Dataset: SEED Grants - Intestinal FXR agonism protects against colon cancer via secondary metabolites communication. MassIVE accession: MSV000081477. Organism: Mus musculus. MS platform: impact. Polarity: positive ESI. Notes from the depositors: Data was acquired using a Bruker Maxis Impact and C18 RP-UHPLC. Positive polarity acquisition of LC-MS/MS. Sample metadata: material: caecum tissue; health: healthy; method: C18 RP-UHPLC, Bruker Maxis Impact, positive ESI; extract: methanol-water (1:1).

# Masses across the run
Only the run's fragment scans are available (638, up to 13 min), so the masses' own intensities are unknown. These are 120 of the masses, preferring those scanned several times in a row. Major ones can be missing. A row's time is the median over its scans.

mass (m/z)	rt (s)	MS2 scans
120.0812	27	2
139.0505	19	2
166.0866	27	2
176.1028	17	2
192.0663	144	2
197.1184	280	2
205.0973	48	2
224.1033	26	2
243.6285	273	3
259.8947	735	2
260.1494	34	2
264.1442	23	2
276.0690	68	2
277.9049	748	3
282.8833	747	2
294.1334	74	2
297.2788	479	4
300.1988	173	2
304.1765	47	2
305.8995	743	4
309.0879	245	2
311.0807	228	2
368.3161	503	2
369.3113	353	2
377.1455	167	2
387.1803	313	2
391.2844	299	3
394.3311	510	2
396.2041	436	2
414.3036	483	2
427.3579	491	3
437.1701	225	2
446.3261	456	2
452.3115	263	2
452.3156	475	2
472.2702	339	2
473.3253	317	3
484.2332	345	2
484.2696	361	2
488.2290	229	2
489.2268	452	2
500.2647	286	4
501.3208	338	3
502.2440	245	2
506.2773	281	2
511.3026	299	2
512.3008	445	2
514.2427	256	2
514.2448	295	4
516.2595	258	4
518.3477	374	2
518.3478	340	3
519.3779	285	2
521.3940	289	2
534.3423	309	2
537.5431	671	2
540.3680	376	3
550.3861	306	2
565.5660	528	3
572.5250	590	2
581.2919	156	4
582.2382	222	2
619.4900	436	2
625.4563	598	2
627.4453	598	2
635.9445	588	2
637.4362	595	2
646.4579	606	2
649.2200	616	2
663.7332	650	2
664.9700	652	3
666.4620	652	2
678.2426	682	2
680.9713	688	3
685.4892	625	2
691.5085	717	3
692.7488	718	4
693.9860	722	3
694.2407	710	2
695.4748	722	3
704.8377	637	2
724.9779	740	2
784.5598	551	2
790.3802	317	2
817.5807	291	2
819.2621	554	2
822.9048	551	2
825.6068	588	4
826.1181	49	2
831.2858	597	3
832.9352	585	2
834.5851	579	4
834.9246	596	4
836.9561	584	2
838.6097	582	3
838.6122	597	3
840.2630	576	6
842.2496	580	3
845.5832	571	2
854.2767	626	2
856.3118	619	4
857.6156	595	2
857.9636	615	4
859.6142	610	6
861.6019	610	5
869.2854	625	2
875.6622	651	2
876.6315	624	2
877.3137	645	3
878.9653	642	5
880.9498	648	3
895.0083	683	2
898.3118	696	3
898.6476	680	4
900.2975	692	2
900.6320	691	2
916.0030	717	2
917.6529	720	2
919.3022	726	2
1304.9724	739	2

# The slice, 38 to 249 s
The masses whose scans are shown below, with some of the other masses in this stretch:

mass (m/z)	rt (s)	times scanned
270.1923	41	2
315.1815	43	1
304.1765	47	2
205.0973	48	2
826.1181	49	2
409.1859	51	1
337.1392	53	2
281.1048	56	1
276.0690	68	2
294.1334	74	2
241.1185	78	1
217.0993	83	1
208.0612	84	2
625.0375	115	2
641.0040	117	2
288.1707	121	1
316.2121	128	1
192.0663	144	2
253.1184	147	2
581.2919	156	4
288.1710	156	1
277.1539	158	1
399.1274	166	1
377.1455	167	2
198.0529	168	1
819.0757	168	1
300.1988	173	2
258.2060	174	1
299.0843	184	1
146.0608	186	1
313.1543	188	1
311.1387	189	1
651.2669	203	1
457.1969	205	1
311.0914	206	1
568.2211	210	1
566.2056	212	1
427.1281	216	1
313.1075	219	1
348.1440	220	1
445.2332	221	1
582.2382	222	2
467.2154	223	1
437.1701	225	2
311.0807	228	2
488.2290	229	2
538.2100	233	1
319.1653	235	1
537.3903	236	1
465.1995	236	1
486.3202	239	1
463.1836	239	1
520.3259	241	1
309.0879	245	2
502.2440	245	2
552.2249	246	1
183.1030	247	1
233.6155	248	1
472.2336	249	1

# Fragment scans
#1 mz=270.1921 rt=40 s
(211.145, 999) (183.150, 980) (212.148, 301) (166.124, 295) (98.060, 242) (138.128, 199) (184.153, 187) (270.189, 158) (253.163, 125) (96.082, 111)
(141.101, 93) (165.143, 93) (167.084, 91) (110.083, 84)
Likely formula C12H23N5O2 ([M+H]+, ion C12H24N5O2+). This scan alone may not settle the call.
Candidates for C12H23N5O2 [M+H]+, with the chance of each: 25% cyclo(L-Leu-Arg), CC(C)CC1NC(=O)C(CCCNC(=N)N)NC1=O | 4% CCC(C)C1NC(=O)C(CCCNC(=N)N)NC1=O (in silico) | 71% not listed
Peak assignments: 98.060 C5H8NO+ | 138.128 C9H16N+ | 183.150 C10H19N2O+ loss of C2H5N3O | 211.145 C11H19N2O2+ loss of CH5N3

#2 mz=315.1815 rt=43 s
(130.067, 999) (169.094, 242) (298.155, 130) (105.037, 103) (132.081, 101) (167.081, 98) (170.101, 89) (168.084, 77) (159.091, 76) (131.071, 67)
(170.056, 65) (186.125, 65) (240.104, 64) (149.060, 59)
Likely formula C17H22N4O2 ([M+H]+, ion C17H23N4O2+).

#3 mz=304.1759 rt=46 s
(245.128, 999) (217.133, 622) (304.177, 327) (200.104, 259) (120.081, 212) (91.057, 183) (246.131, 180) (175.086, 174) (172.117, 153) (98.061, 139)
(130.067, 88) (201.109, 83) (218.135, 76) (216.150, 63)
[M+H]+ of C15H21N5O2; probably N=C(N)NCCCC1NC(=O)C(Cc2ccccc2)NC1=O or a near isomer. Class: Carboxylic acids and derivatives.
Peak assignments: 98.061 C5H8NO+ | 120.081 C8H10N+ | 175.086 C10H11N2O+ | 216.150 C13H18N3+ loss of C2H4N2O2 | 217.133 C13H17N2O+ loss of C2H5N3O | 245.128 C14H17N2O2+ loss of CH5N3 | 304.177 C15H22N5O2+ precursor

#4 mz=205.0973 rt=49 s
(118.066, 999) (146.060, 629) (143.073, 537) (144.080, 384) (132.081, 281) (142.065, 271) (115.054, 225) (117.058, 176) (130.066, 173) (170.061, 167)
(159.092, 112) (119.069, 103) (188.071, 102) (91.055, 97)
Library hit: Tryptophan; C11H12N2O2; [M+H]+; NC(Cc1c[nH]c2ccccc12)C(=O)O. Compound class: Indoles and derivatives.
Peak assignments: 115.054 C9H7+ loss of C2H6N2O2 | 117.058 C8H7N+• | 118.066 C8H8N+ loss of C3H5NO2 | 130.066 C9H8N+ indolylmethyl (quinolinium) | 132.081 C9H10N+ loss of C2H3NO2 | 142.065 C10H8N+ loss of CH5NO2 | 143.073 C10H9N+• | 144.080 C10H10N+ loss of CH3NO2 | 146.060 C9H8NO+ loss of C2H5NO | 159.092 C10H11N2+ tryptophan immonium | 170.061 C11H8NO+ loss of H2O + NH3 | 188.071 C11H10NO2+ loss of NH3

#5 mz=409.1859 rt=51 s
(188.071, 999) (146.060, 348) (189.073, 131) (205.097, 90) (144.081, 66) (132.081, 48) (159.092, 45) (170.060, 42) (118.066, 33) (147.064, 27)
Composition C22H25N4O4+; not identified further. Class: Indoles and derivatives.
Peak assignments: 132.081 C9H10N+ | 144.081 C10H10N+ | 146.060 C9H8NO+ | 159.092 C10H11N2+ | 170.060 C11H8NO+ | 188.071 C11H10NO2+ | 205.097 C11H13N2O2+

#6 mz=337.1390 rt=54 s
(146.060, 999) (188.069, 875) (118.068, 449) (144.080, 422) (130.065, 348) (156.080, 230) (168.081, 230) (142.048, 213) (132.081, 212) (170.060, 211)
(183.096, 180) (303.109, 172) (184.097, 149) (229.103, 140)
Likely formula C16H20N2O6 ([M+H]+, ion C16H21N2O6+). This scan alone may not settle the call.
Peak assignments: 130.065 C9H8N+ | 132.081 C9H10N+ | 144.080 C10H10N+ | 146.060 C9H8NO+ | 156.080 C11H10N+ | 168.081 C12H10N+ | 170.060 C11H8NO+ | 184.097 C9H14NO3+

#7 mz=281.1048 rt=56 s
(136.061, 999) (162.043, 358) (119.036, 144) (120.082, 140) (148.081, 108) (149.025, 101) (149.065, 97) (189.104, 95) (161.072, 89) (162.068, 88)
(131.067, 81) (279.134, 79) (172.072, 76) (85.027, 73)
No annotation.

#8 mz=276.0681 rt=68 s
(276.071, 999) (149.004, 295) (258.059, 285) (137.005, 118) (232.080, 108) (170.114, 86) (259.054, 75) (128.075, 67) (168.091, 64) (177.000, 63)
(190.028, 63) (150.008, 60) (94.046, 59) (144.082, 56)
Mass differences fit CO2 to 232.080.

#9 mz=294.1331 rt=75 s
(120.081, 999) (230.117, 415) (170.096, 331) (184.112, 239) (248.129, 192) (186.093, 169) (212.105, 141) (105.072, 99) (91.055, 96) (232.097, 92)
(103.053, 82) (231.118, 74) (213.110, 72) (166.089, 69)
Likely formula C15H19NO5 ([M+H]+, ion C15H20NO5+). Class: Carboxylic acids and derivatives.
Candidates for C15H19NO5 [M+H]+, with the chance of each: 17% CC(=O)C(CCC(=O)O)NC(Cc1ccccc1)C(=O)O (in silico) | 83% not listed
Peak assignments: 91.055 C7H7+ | 103.053 C8H7+ | 120.081 C8H10N+ | 170.096 C12H12N+ | 184.112 C13H14N+ | 212.105 C11H16O4+• | 230.117 C14H16NO2+ loss of CH2O2 + H2O | 232.097 C13H14NO3+ loss of C2H6O2 | 248.129 C14H18NO3+ loss of CH2O2

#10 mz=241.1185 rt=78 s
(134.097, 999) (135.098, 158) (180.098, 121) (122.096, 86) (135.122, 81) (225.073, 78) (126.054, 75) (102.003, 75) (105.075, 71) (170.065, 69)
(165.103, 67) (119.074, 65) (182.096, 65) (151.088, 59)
Best ion formula, uncertain: C11H17N2O4+. This scan alone may not settle the call.
Peak assignments: 126.054 C6H8NO2+ | 134.097 C9H12N+ | 165.103 C9H13N2O+ loss of C2H4O3

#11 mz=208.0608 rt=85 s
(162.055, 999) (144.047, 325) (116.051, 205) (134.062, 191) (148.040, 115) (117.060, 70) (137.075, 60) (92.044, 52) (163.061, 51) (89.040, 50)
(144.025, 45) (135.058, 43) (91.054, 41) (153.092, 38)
Best ion formula, uncertain: C10H10NO4+. Another ion of the same compound would help confirm this.
Peak assignments: 91.054 C7H7+ | 148.040 C8H6NO2+ loss of C2H4O2 | 162.055 C9H8NO2+ loss of CH2O2

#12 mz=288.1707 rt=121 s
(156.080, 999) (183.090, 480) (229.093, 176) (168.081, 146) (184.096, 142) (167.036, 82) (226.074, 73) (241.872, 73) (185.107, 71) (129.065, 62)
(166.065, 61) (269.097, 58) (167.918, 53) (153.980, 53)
Best ion formula, uncertain: C16H22N3O2+. This scan alone may not settle the call.

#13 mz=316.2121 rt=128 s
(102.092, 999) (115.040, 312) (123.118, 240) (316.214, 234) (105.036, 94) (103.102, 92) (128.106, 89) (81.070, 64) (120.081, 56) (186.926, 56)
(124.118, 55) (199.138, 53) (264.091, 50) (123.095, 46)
Likely formula C16H29NO5 ([M+H]+, ion C16H30NO5+). This scan alone may not settle the call.
Candidates for C16H29NO5 [M+H]+, with the chance of each: 17% COC(=O)CCC(=O)OCCN1C(C)(C)CC(O)CC1(C)C | 83% not listed
Peak assignments: 81.070 C6H9+ | 102.092 C5H12NO+ | 115.040 C5H7O3+ | 120.081 C8H10N+ | 128.106 C7H14NO+ | 316.214 C16H30NO5+ precursor

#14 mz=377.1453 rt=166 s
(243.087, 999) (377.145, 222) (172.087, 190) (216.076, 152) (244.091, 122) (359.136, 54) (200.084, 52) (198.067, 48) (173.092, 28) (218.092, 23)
C17H20N4O6, [M+H]+: Riboflavin or an isomer (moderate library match). Cc1cc2nc3c(=O)[nH]c(=O)nc-3n(CC(O)C(O)C(O)CO)c2cc1C. (Pteridines and derivatives).
Peak assignments: 172.087 C10H10N3+ | 198.067 C11H8N3O+ | 359.136 C17H19N4O5+ loss of H2O | 377.145 C17H21N4O6+ precursor

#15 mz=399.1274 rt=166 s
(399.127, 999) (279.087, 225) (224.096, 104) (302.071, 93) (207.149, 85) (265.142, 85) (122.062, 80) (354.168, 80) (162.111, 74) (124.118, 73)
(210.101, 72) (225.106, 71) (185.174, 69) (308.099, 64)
Elutes with scan 14, and the two masses fit one molecule, C17H20N4O6, as [M+H]+ there and [M+Na]+ here. Tentatively Riboflavin, Cc1cc2nc3c(=O)[nH]c(=O)nc-3n(CC(O)C(O)C(O)CO)c2cc1C (C17H20N4O6, [M+Na]+). This scan alone may not settle the call.
Candidates for C17H20N4O6 [M+Na]+, with the chance of each: 54% Riboflavin, Cc1cc2nc3c(=O)[nH]c(=O)nc-3n(CC(O)C(O)C(O)CO)c2cc1C | 46% not listed
Peak assignments: 210.101 C11H13N3Na+ | 224.096 C14H12N2O+• | 265.142 C14H18N4Na+ | 308.099 C12H17N2NaO6+• | 399.127 C17H20N4NaO6+ precursor

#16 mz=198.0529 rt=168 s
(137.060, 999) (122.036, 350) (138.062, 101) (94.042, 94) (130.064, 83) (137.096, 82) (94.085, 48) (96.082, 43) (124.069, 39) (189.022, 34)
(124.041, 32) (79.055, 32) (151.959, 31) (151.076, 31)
Likely formula C10H9NO2 ([M+Na]+, ion C10H9NNaO2+). Another ion of the same compound would help confirm this.
Peak assignments: 122.036 C7H6O2+•

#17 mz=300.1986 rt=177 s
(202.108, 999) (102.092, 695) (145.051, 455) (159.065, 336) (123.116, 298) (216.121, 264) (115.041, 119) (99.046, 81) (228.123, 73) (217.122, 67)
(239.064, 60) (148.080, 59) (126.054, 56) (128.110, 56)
Likely magnesium adduct ion: MgC12H31NO4Na+.

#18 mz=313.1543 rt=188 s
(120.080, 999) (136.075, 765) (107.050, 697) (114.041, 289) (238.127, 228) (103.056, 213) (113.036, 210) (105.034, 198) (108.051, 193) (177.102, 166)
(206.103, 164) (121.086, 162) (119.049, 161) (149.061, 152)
Likely formula C18H20N2O3 ([M+H]+, ion C18H21N2O3+).

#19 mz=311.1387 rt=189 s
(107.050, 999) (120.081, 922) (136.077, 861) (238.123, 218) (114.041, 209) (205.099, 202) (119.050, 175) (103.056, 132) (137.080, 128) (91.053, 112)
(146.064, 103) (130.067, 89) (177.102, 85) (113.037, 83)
[M+H]+ of C18H18N2O3; probably cyclo(L-Tyr-Phe), O=C1NC(Cc2ccc(O)cc2)C(=O)NC1Cc1ccccc1 or a near isomer. Class: Carboxylic acids and derivatives.
Peak assignments: 107.050 C7H7O+ | 119.050 C8H7O+ | 120.081 C8H10N+ | 136.077 C8H10NO+ | 177.102 C10H13N2O+ | 238.123 C16H16NO+ loss of C2H3NO2

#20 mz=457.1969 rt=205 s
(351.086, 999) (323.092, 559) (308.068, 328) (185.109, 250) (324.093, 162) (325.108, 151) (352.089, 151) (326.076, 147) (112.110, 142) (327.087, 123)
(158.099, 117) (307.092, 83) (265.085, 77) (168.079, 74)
Best ion formula, uncertain: C24H29N2O7+.

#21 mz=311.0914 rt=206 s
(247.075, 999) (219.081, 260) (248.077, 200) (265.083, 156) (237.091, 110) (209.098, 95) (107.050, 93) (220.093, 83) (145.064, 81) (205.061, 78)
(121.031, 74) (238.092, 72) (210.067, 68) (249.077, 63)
Likely formula C18H14O5 ([M+H]+, ion C18H15O5+).
Peak assignments: 107.050 C7H7O+ | 219.081 C16H11O+ loss of C2H4O4 | 237.091 C16H13O2+ loss of C2H2O3 | 247.075 C17H11O2+ loss of CH2O2 + H2O

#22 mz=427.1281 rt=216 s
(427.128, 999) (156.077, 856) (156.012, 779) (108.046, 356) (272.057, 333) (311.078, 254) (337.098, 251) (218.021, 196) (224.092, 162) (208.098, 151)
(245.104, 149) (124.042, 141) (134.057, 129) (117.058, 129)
Likely formula C17H22N4O7S ([M+H]+, ion C17H23N4O7S+). Class: Benzene and substituted derivatives.
Peak assignments: 117.058 C8H7N+• | 134.057 C3H8N3O3+ | 156.012 C6H6NO2S+ | 156.077 C6H10N3O2+ | 208.098 C11H14NO3+ | 224.092 C11H14NO4+ | 245.104 C12H13N4O2+ | 272.057 C9H12N4O4S+• | 311.078 C15H11N4O4+ | 427.128 C17H23N4O7S+ precursor

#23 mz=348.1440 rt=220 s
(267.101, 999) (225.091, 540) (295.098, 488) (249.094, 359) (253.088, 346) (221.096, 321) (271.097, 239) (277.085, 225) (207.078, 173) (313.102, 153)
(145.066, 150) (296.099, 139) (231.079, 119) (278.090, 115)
Composition C18H22NO6+; not identified further. This scan alone may not settle the call.
Peak assignments: 221.096 C16H13O+ | 225.091 C15H13O2+ | 267.101 C17H15O3+ | 271.097 C16H15O4+ loss of C2H7NO2 | 295.098 C18H15O4+ loss of 2 H2O + NH3

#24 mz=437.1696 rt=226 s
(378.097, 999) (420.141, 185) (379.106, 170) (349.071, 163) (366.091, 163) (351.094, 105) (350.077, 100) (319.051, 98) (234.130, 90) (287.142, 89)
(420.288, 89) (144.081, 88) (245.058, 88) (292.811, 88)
Mass differences fit C3H9N to 378.097. Low-mass fragments fit 144.081 C10H10N+.

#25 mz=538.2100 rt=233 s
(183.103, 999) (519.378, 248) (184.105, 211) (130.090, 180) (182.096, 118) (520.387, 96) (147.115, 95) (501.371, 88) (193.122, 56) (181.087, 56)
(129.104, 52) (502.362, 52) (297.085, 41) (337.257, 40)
Best ion formula, uncertain: C22H36NO14+. This scan alone may not settle the call.
Peak assignments: 181.087 C10H13O3+ | 182.096 C13H12N+ | 183.103 C10H15O3+ | 193.122 C12H17O2+

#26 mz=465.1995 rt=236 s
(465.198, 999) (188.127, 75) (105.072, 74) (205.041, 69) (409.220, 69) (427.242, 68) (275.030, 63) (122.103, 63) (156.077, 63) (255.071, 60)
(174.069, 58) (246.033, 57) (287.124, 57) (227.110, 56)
Composition C24H30N2NaO6+; not identified further. Another ion of the same compound would help confirm this.

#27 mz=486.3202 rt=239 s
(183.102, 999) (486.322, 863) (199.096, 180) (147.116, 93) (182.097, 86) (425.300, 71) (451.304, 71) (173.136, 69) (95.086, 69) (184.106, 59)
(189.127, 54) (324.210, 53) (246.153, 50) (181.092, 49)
Best ion formula, uncertain: C29H44NO5+.
Peak assignments: 95.086 C7H11+ | 147.116 C11H15+ | 182.097 C13H12N+ | 183.102 C10H15O3+ | 189.127 C13H17O+ | 199.096 C10H15O4+ | 486.322 C29H44NO5+ precursor

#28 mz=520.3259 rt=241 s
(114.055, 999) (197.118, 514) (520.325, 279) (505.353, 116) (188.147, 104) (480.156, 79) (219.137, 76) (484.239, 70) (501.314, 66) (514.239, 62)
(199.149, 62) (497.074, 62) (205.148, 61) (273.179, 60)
Low-mass fragments fit 114.055 C5H8NO2+.

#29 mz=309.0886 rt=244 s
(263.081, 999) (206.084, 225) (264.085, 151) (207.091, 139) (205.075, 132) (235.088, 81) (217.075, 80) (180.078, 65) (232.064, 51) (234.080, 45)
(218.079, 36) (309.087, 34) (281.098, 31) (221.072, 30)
[M+H]+ of C17H12N2O4, probably Flazin, O=C(O)c1cc2c([nH]c3ccccc32)c(-c2ccc(CO)o2)n1. Class: Harmala alkaloids.
Candidates for C17H12N2O4 [M+H]+, with the chance of each: 80% Flazin, O=C(O)c1cc2c([nH]c3ccccc32)c(-c2ccc(CO)o2)n1 | 20% not listed
Peak assignments: 206.084 C14H10N2+• | 207.091 C14H11N2+ | 235.088 C15H11N2O+ loss of C2H2O3 | 263.081 C16H11N2O2+ loss of CH2O2 | 309.087 C17H13N2O4+ precursor

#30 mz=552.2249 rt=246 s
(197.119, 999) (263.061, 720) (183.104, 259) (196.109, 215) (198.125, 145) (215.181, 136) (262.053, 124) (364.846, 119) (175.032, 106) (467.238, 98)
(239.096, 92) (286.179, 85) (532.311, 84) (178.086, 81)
Not annotated.

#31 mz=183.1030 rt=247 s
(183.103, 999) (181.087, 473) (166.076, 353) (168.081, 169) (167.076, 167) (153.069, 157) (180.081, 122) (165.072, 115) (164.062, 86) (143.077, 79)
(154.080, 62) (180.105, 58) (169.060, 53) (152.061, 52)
Mass differences fit NH3 to 166.076, CH5N to 152.061.

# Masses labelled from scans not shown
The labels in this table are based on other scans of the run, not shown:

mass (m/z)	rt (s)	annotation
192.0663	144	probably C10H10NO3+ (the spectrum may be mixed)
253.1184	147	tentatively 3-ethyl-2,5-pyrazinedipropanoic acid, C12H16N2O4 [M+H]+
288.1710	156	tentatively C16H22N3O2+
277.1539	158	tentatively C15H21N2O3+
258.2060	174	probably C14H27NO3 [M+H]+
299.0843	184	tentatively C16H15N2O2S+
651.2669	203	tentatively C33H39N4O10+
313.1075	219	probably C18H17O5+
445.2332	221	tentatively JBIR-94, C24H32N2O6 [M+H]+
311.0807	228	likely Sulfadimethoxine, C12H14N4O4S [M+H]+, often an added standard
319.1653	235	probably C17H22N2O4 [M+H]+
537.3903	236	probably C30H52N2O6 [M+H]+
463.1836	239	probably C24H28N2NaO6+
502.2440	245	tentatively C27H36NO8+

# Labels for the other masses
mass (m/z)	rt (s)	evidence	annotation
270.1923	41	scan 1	probably C12H23N5O2 [M+H]+
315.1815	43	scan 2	probably C17H22N4O2 [M+H]+
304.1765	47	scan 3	likely N=C(N)NCCCC1NC(=O)C(Cc2ccccc2)NC1=O or an isomer, C15H21N5O2 [M+H]+
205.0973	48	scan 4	putatively Tryptophan, C11H12N2O2 [M+H]+
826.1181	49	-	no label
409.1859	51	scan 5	C22H25N4O4+
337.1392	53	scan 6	probably C16H20N2O6 [M+H]+
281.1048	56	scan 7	no label
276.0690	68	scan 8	no label
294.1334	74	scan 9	probably C15H19NO5 [M+H]+
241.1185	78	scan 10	tentatively C11H17N2O4+
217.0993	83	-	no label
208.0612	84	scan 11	tentatively C10H10NO4+
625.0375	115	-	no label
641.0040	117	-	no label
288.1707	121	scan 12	tentatively C16H22N3O2+
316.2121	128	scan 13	probably C16H29NO5 [M+H]+
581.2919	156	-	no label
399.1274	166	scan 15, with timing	probably [M+Na]+ of the molecule that gives 377.1455 (tentatively Riboflavin or an isomer)
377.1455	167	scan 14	tentatively Riboflavin or an isomer, C17H20N4O6 [M+H]+
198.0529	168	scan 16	probably C10H9NO2 [M+Na]+
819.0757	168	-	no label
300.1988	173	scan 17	probably a magnesium adduct ion
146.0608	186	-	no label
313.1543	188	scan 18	probably C18H20N2O3 [M+H]+
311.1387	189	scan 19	likely cyclo(L-Tyr-Phe) or an isomer, C18H18N2O3 [M+H]+
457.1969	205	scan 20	tentatively C24H29N2O7+
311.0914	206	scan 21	probably C18H14O5 [M+H]+
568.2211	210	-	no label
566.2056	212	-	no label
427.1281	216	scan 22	probably C17H22N4O7S [M+H]+
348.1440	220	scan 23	probably C18H22NO6+
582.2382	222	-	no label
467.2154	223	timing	probably [M+Na]+ of the molecule that gives 445.2332 (tentatively JBIR-94)
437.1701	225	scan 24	no label
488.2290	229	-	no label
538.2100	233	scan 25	tentatively C22H36NO14+
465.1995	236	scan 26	probably C24H30N2NaO6+
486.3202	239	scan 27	tentatively C29H44NO5+
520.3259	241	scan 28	no label
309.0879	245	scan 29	likely Flazin, C17H12N2O4 [M+H]+
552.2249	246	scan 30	no label
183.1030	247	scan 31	no label
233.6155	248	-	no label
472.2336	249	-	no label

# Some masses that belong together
- At 167 s, 2 masses probably come from one molecule, tentatively Riboflavin or an isomer (C17H20N4O6): 377.1455 [M+H]+ and 399.1274 [M+Na]+.
- At 221 s, 2 masses probably come from one molecule, tentatively JBIR-94 (C24H32N2O6): 445.2332 [M+H]+ and 467.2154 [M+Na]+.